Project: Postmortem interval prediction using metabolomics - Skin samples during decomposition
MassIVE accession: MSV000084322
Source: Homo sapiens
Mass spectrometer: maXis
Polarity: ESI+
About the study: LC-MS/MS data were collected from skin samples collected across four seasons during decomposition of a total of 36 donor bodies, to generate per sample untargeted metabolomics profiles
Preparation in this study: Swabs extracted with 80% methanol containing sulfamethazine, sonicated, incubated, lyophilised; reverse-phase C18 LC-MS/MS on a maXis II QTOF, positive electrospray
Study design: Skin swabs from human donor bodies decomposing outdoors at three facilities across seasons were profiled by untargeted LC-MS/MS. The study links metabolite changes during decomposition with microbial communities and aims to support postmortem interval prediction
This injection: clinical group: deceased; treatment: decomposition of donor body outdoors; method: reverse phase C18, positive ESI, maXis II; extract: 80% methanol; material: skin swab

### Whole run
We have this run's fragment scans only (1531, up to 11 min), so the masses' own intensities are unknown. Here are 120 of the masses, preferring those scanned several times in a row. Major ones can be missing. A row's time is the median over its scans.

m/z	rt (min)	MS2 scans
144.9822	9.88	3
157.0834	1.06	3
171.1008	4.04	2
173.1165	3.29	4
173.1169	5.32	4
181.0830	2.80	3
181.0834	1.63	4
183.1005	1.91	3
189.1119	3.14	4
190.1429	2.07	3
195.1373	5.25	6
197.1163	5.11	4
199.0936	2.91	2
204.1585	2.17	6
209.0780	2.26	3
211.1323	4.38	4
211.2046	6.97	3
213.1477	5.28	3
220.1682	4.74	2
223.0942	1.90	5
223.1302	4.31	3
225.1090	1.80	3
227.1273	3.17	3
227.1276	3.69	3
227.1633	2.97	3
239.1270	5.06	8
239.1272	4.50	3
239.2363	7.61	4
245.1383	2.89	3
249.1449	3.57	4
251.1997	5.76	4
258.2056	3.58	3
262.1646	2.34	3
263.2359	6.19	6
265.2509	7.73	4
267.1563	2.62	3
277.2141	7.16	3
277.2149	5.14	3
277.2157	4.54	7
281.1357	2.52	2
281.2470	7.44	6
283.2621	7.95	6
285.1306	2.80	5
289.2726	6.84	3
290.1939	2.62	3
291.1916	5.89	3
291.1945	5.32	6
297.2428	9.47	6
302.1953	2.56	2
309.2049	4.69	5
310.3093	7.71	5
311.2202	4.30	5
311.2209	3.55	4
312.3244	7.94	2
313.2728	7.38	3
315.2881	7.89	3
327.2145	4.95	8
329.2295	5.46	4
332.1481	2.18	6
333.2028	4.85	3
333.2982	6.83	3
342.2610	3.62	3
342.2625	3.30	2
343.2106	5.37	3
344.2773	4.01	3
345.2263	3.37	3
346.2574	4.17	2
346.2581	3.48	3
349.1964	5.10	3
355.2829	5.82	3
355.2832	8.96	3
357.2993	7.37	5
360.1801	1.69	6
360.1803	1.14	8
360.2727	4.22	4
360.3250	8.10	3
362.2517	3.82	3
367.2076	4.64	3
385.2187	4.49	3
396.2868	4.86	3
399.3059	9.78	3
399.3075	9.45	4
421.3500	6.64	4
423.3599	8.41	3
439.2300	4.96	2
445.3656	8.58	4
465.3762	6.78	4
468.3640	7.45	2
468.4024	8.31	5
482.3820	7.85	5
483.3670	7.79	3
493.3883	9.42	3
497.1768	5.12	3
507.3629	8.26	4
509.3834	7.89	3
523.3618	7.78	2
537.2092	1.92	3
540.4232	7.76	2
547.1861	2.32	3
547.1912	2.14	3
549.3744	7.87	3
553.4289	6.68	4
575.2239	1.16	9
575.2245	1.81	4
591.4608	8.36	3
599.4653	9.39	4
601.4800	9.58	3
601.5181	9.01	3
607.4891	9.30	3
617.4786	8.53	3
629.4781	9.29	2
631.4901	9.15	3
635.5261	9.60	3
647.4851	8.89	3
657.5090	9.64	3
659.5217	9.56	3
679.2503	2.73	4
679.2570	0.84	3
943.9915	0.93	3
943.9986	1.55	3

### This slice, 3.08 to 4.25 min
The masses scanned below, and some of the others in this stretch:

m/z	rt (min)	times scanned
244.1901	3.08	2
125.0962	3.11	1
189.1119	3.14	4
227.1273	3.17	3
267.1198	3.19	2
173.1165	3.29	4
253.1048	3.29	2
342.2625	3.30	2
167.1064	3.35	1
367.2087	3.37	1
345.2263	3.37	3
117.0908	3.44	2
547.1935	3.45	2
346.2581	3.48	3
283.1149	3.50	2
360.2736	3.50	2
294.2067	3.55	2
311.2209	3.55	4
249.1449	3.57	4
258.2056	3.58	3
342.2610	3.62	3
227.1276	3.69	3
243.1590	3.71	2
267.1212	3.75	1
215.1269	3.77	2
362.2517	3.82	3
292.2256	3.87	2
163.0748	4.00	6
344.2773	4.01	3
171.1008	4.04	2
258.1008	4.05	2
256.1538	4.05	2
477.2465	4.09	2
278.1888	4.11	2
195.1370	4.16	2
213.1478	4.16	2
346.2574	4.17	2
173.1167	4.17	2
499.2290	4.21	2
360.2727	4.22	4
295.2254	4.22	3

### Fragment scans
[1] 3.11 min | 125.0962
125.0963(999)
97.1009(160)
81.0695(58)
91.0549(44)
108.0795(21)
Ion formula C8H13O+; adduct and structure open. May be an in-source fragment. Confidence 1.00.
Peaks:
- 81.0695 C6H9+
- 91.0549 C7H7+
- 97.1009 C7H13+
- 125.0963 C8H13O+ precursor

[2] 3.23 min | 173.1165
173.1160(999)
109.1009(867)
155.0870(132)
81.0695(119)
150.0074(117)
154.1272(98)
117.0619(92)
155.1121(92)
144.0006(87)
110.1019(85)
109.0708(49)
Ion C9H17O3+, likely [M+H]+ of C9H16O3; structure open. Confidence 0.93.
Chance of each structure for C9H16O3 [M+H]+:
- 0.25 Hexacyclonate, O=C(O)CC1(CO)CCCCC1
- 0.05 3-hydroxy-1,2,3-trimethylcyclopentane-1-carboxylic acid, CC1C(C)(O)CCC1(C)C(=O)O
- 0.04 1-hydroxy-2,2,5-trimethylcyclopentane-1-carboxylic acid, CC1CCC(C)(C)C1(O)C(=O)O
- 0.66 none of these
Peaks:
- 81.0695 C6H9+
- 109.1009 C8H13+
- 173.1160 C9H17O3+ precursor

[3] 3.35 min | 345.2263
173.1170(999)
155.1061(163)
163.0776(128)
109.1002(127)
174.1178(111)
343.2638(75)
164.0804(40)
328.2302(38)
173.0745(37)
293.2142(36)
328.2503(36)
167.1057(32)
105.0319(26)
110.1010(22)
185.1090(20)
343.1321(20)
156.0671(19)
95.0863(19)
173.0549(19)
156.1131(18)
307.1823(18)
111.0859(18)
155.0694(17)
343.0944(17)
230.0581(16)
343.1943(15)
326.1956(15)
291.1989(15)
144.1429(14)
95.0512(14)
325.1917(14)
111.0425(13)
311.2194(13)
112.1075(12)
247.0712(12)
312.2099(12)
Ion formula C18H33O6+; adduct and structure open. Confidence 0.96.
Peaks:
- 109.1002 C8H13+
- 155.1061 C9H15O2+
- 173.1170 C9H17O3+

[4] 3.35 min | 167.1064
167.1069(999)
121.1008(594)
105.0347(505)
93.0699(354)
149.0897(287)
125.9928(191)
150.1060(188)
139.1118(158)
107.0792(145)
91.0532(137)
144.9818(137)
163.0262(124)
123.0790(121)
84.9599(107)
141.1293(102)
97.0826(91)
Ion formula C10H15O2+; adduct and structure open. Confidence 0.97.
Peaks:
- 91.0532 C7H7+
- 93.0699 C7H9+
- 105.0347 C7H5O+
- 121.1008 C9H13+
- 123.0790 C8H11O+
- 139.1118 C9H15O+
- 167.1069 C10H15O2+ precursor

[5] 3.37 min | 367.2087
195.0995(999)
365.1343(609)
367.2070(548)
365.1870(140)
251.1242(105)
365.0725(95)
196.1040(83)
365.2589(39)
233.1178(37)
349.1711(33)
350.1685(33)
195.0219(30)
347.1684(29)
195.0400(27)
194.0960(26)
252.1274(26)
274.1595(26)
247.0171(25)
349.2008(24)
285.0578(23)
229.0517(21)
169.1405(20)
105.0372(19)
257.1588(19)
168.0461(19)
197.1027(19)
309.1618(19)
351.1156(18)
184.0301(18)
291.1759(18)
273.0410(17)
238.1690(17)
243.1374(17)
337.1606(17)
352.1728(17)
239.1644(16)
Ion formula C18H32NaO6+; adduct and structure open. Another ion of the same compound would help confirm this. Confidence 0.95.
Peaks:
- 251.1242 C12H20NaO4+
- 367.2070 C18H32NaO6+ precursor

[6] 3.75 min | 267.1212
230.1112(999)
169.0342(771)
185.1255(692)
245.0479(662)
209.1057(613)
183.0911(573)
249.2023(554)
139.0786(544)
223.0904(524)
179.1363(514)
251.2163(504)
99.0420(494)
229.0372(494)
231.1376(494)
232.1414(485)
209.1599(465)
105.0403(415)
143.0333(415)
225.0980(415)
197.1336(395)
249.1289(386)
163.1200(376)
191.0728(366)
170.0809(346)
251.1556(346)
Tentative composition C14H19O5+. The call may need more than this one scan.

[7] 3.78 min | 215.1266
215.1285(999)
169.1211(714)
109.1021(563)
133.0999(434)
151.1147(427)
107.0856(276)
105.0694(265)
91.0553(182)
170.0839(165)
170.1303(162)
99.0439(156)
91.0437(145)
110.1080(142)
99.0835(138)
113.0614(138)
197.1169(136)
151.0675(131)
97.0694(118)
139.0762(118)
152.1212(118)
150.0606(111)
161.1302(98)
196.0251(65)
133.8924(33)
Ion formula C11H19O4+; adduct and structure open. Confidence 0.96.
Peaks:
- 91.0553 C7H7+
- 99.0439 C5H7O2+
- 105.0694 C8H9+
- 107.0856 C8H11+
- 109.1021 C8H13+
- 113.0614 C6H9O2+
- 133.0999 C10H13+
- 139.0762 C8H11O2+
- 169.1211 C10H17O2+
- 197.1169 C11H17O3+
- 215.1285 C11H19O4+ precursor

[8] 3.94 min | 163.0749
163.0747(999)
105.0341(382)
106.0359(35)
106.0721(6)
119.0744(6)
Ion formula C10H11O2+; adduct and structure open. Confidence 1.00.
Chance of each structure:
- 0.38 Allyl benzoate, C=CCOC(=O)c1ccccc1 as [M+H]+
- 0.11 Benzoylacetone, CC(=O)CC(=O)c1ccccc1 as [M+H]+
- 0.06 3-hydroxypropyl benzoate, O=C(OCCCO)c1ccccc1 as [M+H-H2O]+
- 0.45 none of these
Peaks:
- 105.0341 C7H5O+
- 163.0747 C10H11O2+ precursor

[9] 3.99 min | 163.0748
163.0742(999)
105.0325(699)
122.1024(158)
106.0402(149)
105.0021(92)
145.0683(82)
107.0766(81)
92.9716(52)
Ion C10H11O2+, likely [M+H]+ of C10H10O2; structure open. Confidence 0.96.
Chance of each structure for C10H10O2 [M+H]+:
- 0.24 Benzoylacetone, CC(=O)CC(=O)c1ccccc1
- 0.15 1-(7-methoxycyclohepta-1,3,4,6-tetraen-1-yl)ethanone, COC1=CC=C=CC=C1C(C)=O
- 0.08 Allyl benzoate, C=CCOC(=O)c1ccccc1
- 0.53 none of these
Peaks:
- 105.0325 C7H5O+
- 163.0742 C10H11O2+ precursor

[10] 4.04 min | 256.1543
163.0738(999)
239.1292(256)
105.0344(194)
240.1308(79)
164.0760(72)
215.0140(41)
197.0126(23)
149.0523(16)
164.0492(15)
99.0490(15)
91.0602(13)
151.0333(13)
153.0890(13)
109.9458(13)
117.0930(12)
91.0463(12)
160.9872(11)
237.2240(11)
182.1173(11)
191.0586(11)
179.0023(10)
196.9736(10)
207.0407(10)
Ion C13H22NO4+, likely [M+NH4]+ of C13H18O4; structure open. Confidence 0.95. Likely class: Benzene and substituted derivatives.
Chance of each structure for C13H18O4 [M+NH4]+:
- 0.28 1-(2-hydroxypropoxy)propan-2-yl benzoate, CC(O)COCC(C)OC(=O)c1ccccc1
- 0.09 1-(1-hydroxypropan-2-yloxy)propan-2-yl benzoate, CC(CO)OCC(C)OC(=O)c1ccccc1
- 0.07 2-(2-hydroxypropoxy)propyl benzoate, CC(O)COC(C)COC(=O)c1ccccc1
- 0.03 2-(1-hydroxypropan-2-yloxy)propyl benzoate, CC(CO)OC(C)COC(=O)c1ccccc1
- 0.53 none of these
Peaks:
- 105.0344 C7H5O+
- 163.0738 C10H11O2+
- 239.1292 C13H19O4+

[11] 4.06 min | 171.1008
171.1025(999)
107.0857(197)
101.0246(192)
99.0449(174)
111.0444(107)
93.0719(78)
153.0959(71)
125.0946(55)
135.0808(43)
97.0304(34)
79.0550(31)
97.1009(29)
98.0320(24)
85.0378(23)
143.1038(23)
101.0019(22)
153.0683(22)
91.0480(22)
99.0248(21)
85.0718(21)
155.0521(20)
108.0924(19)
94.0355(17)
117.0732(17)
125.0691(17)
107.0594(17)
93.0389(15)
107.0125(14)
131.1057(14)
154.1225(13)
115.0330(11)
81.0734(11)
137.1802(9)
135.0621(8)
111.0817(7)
Ion C9H15O3+, likely [M+H]+ of C9H14O3; structure open. Confidence 0.91.
Peaks:
- 79.0550 C6H7+
- 97.1009 C7H13+
- 99.0449 C5H7O2+
- 101.0246 C4H5O3+
- 107.0857 C8H11+
- 111.0444 C6H7O2+
- 125.0946 C8H13O+
- 135.0808 C9H11O+
- 171.1025 C9H15O3+ precursor

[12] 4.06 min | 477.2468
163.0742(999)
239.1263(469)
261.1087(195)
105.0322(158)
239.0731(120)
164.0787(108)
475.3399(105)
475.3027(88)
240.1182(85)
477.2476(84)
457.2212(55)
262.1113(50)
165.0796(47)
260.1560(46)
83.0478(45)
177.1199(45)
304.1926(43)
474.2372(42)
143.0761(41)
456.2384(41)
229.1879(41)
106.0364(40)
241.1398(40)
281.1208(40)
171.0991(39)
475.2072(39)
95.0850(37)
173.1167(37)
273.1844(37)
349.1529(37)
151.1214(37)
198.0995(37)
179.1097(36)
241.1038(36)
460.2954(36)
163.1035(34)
Elutes with scan 10, and together they fit one molecule, C13H18O4, as [M+NH4]+ there and [2M+H]+ here. So this ion is probably C26H37O8+.
Peaks:
- 83.0478 C5H7O+
- 105.0322 C7H5O+
- 163.0742 C10H11O2+
- 239.0731 C15H11O3+
- 239.1263 C13H19O4+
- 281.1208 C11H21O8+
- 477.2476 C26H37O8+ precursor

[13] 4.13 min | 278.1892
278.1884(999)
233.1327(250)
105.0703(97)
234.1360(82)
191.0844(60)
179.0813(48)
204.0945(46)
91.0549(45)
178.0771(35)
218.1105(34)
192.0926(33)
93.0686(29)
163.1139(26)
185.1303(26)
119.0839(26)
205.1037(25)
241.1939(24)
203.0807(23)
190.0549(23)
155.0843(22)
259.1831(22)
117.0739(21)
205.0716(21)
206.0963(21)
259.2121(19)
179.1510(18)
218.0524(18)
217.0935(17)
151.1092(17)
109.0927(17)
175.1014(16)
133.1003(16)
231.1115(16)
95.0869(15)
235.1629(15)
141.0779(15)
Ion formula C20H24N+; adduct and structure open. Confidence 0.99. Likely class: Dibenzocycloheptenes.
Peaks:
- 91.0549 C7H7+
- 93.0686 C7H9+
- 95.0869 C7H11+
- 105.0703 C8H9+
- 119.0839 C9H11+
- 133.1003 C10H13+
- 155.0843 C12H11+
- 191.0844 C15H11+
- 206.0963 C15H12N+
- 233.1327 C18H17+
- 278.1884 C20H24N+ precursor

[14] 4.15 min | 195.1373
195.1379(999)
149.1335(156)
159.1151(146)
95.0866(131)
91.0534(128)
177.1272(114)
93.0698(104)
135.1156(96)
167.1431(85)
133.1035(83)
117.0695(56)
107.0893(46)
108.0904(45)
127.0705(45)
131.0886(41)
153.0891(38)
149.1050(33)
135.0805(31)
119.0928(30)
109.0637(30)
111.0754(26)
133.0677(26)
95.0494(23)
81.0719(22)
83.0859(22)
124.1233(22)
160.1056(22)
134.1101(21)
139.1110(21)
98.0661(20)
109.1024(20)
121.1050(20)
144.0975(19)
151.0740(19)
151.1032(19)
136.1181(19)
Ion formula C12H19O2+; adduct and structure open. Confidence 1.00.
Peaks:
- 83.0859 C6H11+
- 91.0534 C7H7+
- 93.0698 C7H9+
- 95.0494 C6H7O+
- 95.0866 C7H11+
- 109.0637 C7H9O+
- 109.1024 C8H13+
- 117.0695 C9H9+
- 135.0805 C9H11O+
- 135.1156 C10H15+
- 139.1110 C9H15O+
- 149.1335 C11H17+
- 151.0740 C9H11O2+
- 159.1151 C12H15+
- 167.1431 C11H19O+
- 177.1272 C12H17O+
- 195.1379 C12H19O2+ precursor

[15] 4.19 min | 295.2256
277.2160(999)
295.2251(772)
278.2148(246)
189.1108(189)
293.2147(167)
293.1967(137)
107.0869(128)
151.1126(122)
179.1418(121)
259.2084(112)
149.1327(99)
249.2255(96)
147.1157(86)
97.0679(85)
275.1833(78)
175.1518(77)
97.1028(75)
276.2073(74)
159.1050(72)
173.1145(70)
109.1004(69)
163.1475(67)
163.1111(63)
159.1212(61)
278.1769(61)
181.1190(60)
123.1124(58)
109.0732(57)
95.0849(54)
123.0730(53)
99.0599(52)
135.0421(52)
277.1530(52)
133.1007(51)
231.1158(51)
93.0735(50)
Ion formula C18H31O3+; adduct and structure open. Confidence 0.99. Likely class: Fatty Acyls.
Peaks:
- 95.0849 C7H11+
- 97.1028 C7H13+
- 107.0869 C8H11+
- 109.1004 C8H13+
- 133.1007 C10H13+
- 147.1157 C11H15+
- 149.1327 C11H17+
- 151.1126 C10H15O+
- 163.1111 C11H15O+
- 163.1475 C12H19+
- 179.1418 C12H19O+
- 259.2084 C18H27O+
- 277.2160 C18H29O2+
- 295.2251 C18H31O3+ precursor

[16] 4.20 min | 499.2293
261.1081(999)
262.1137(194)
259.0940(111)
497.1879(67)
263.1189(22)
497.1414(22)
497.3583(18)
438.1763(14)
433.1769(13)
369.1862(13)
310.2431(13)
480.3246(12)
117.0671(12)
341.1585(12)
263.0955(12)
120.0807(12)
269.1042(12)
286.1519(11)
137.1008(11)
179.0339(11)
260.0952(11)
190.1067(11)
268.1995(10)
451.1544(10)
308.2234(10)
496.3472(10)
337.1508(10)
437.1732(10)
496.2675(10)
Ion formula C26H36NaO8+; adduct and structure open. Confidence 0.94.
Peaks:
- 261.1081 C13H18NaO4+

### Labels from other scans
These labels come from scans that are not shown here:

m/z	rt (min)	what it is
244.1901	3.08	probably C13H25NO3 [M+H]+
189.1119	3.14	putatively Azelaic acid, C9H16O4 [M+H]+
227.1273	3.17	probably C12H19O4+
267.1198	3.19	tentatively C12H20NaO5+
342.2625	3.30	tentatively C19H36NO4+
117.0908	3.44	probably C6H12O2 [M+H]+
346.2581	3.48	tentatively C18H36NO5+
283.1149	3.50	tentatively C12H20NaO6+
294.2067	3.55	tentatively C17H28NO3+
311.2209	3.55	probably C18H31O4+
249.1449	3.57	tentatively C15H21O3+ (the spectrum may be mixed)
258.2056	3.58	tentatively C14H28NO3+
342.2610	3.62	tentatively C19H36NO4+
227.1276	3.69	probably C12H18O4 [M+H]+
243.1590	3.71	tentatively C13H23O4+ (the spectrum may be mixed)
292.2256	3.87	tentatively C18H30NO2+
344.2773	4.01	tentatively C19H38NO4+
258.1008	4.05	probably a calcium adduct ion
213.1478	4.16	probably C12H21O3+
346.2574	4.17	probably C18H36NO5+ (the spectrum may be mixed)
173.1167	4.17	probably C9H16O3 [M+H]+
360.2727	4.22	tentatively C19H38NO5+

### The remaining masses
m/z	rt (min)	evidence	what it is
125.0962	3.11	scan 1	C8H13O+
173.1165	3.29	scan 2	probably C9H16O3 [M+H]+
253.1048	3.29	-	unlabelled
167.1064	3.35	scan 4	C10H15O2+
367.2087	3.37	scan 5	probably C18H32NaO6+
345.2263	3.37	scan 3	C18H33O6+
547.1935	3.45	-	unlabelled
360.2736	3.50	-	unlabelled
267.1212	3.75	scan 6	tentatively C14H19O5+
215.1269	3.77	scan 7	C11H19O4+
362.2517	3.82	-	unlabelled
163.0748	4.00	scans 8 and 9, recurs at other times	probably C10H10O2 [M+H]+ (perhaps background, or a peak's tail)
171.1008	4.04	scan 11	probably C9H14O3 [M+H]+
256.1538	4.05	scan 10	probably C13H18O4 [M+NH4]+
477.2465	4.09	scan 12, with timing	probably [2M+H]+ of the molecule that gives 256.1538 (C13H18O4)
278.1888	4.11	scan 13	C20H24N+
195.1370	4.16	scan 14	C12H19O2+
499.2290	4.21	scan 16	C26H36NaO8+
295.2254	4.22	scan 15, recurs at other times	C18H31O3+ (perhaps background, or a peak's tail)

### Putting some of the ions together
- At 4.05 min, 2 masses probably come from one molecule, C13H18O4: 256.1538 [M+NH4]+ and 477.2465 [2M+H]+.